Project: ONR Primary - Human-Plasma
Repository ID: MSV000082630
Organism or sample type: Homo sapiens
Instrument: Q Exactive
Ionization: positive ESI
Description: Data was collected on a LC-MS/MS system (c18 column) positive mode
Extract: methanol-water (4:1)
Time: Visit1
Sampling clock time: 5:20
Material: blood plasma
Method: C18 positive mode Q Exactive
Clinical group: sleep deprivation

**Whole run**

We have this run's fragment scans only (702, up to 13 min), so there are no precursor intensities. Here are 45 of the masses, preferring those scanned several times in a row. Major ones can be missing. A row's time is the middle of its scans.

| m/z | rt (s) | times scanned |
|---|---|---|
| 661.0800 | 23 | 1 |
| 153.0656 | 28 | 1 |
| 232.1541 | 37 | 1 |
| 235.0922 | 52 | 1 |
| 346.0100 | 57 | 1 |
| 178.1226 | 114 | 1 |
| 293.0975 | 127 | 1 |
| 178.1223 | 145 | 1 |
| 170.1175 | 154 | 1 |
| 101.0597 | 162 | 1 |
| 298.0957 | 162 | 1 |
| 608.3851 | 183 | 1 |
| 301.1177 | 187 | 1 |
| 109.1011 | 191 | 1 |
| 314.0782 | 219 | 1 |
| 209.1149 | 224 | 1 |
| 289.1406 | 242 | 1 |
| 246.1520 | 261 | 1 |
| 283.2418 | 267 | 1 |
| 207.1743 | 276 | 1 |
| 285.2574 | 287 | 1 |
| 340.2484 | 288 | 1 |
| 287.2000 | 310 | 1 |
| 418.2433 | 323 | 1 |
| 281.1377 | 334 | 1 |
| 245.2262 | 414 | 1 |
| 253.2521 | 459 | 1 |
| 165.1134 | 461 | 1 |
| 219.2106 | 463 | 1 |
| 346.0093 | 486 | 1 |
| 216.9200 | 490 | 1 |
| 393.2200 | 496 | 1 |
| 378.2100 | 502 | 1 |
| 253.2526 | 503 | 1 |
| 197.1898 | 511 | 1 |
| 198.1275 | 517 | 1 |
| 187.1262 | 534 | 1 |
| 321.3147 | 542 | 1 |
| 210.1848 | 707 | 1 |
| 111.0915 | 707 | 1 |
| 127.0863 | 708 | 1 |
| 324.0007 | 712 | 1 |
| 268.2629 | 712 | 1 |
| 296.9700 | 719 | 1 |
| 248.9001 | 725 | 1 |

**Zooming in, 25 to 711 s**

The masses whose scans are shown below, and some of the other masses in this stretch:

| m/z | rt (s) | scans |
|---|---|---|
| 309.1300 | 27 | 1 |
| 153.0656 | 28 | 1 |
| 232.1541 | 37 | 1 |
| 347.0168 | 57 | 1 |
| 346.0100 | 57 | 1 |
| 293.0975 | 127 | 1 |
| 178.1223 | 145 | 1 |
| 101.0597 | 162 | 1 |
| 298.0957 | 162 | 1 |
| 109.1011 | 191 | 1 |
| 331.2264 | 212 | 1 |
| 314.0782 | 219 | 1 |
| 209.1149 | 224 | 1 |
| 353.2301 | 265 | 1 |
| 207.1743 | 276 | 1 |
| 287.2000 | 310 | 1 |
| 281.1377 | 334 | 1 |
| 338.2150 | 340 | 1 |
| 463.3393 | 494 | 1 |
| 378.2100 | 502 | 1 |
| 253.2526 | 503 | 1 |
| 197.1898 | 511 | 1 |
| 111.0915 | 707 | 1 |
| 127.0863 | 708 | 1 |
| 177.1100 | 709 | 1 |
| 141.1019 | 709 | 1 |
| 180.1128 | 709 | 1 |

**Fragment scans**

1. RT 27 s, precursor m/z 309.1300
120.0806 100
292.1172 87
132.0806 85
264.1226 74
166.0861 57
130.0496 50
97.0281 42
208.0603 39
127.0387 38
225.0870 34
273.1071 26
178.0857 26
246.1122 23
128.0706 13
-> Ion formula probably C11H21N2O8+. This scan alone may not settle the call.
Candidates for C11H20N2O8 [M+H]+, with the chance of each:
  NC(=O)CCC(NCC(=O)C(O)C(O)C(O)CO)C(=O)O: 0.30
  not listed: 0.70
Peak formulas, by exact mass:
  m/z 273.1071 C11H17N2O6+ (2 H2O lost)
  m/z 225.0870 C10H13N2O4+
  m/z 208.0603 C10H10NO4+
  m/z 178.0857 C10H12NO2+
  m/z 166.0861 C9H12NO2+
  m/z 132.0806 C9H10N+
  m/z 130.0496 C5H8NO3+
  m/z 128.0706 C6H10NO2+
  m/z 127.0387 C6H7O3+
  m/z 120.0806 C8H10N+
  m/z 97.0281 C5H5O2+

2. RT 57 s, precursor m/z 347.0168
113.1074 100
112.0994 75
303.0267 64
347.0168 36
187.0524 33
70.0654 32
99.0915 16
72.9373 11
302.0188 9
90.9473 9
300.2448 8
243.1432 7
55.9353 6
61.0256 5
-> Reads as iron adduct ion (FeC10H15N2O8+).

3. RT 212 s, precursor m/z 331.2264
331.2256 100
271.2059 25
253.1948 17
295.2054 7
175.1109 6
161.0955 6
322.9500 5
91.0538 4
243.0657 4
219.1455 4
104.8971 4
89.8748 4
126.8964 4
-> Ion C21H31O3+, likely [M+H]+ of C21H30O3; structure open.
Candidates for C21H30O3 [M+H]+, with the chance of each:
  Trestolone acetate, CC(=O)OC1CCC2C3C(C)CC4=CC(=O)CCC4C3CCC12C: 0.32
  Dehydroepiandrosterone acetate, CC(=O)OC1CCC2(C)C(=CCC3C4CCC(=O)C4(C)CCC32)C1: 0.18
  CC(=O)OC1CCC2(C)C(CCC3C4=CCC(=O)C4(C)CCC32)C1: 0.14
  not listed: 0.36
Peak formulas, by exact mass:
  m/z 331.2256 C21H31O3+ precursor
  m/z 295.2054 C21H27O+ (2 H2O lost)
  m/z 271.2059 C19H27O+ (C2H4O2 lost)
  m/z 253.1948 C19H25+ (C2H6O3 lost)
  m/z 175.1109 C12H15O+
  m/z 161.0955 C11H13O+
  m/z 91.0538 C7H7+

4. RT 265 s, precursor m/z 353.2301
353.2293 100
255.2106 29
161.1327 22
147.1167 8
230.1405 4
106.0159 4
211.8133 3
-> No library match. No formula scored well. Fragments with one fitting formula: 161.1327 C12H17+, 147.1167 C11H15+.

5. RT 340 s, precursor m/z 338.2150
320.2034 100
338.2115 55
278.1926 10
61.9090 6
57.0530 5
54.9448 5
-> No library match. Formula candidates: C19H32NO2S+, score 0.71. Top candidate: [M+H]+ of C19H31NO2S. Under C19H32NO2S+: fragments: 320.2034 C19H30NOS+, 278.1926 C17H28NS+. Precursor loses H2O to 320.2034.

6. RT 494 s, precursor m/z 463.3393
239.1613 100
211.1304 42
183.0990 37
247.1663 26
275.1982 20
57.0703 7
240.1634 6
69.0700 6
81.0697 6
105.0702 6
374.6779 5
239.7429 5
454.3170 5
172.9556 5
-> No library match. Formula candidates: C26H48NaO5+, score 0.11. Fragments with one fitting formula: 105.0702 C8H9+, 81.0697 C6H9+, 69.0700 C5H9+, 57.0703 C4H9+.

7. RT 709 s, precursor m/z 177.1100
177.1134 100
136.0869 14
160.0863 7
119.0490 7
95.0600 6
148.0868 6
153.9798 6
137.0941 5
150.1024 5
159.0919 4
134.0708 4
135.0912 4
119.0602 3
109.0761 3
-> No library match. No formula scored well. Fragments with one fitting formula: 109.0761 C6H9N2+, 95.0600 C5H7N2+.

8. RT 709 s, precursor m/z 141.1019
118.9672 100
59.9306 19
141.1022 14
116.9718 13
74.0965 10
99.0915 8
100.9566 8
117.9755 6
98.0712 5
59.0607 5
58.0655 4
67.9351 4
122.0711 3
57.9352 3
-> The ion is C7H13N2O+. This scan alone may not settle the call. Much of the strong signal is not assigned to this ion.

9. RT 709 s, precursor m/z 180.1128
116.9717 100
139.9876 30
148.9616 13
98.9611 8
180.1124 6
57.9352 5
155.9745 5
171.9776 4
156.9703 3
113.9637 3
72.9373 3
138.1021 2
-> Ion formula probably C9H14N3O+. This scan alone may not settle the call. Much of the strong signal is not assigned to this ion.

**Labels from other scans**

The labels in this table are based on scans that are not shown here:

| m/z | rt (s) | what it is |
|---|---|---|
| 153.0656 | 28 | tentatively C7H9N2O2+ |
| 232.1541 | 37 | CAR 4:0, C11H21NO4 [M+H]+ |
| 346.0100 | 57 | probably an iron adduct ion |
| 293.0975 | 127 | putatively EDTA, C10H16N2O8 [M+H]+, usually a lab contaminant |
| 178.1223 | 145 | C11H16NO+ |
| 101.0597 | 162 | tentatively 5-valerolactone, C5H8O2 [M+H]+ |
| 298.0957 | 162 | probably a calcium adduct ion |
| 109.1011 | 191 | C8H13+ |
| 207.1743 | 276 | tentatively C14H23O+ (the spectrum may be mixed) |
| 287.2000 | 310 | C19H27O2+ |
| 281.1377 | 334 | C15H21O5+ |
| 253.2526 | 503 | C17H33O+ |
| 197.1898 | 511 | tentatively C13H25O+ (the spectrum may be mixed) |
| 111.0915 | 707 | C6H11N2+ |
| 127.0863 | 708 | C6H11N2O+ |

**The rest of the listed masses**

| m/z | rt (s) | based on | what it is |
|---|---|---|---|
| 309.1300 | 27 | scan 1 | tentatively C11H21N2O8+ |
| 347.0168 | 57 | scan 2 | probably an iron adduct ion |
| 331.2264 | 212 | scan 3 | probably C21H30O3 [M+H]+ |
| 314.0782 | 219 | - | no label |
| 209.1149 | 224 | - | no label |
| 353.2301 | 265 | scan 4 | no label |
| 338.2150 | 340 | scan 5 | no label |
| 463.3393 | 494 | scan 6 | no label |
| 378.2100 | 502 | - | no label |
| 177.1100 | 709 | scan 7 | no label |
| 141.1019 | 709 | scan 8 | probably C7H13N2O+ (the spectrum may be mixed) |
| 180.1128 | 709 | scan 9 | tentatively C9H14N3O+ (the spectrum may be mixed) |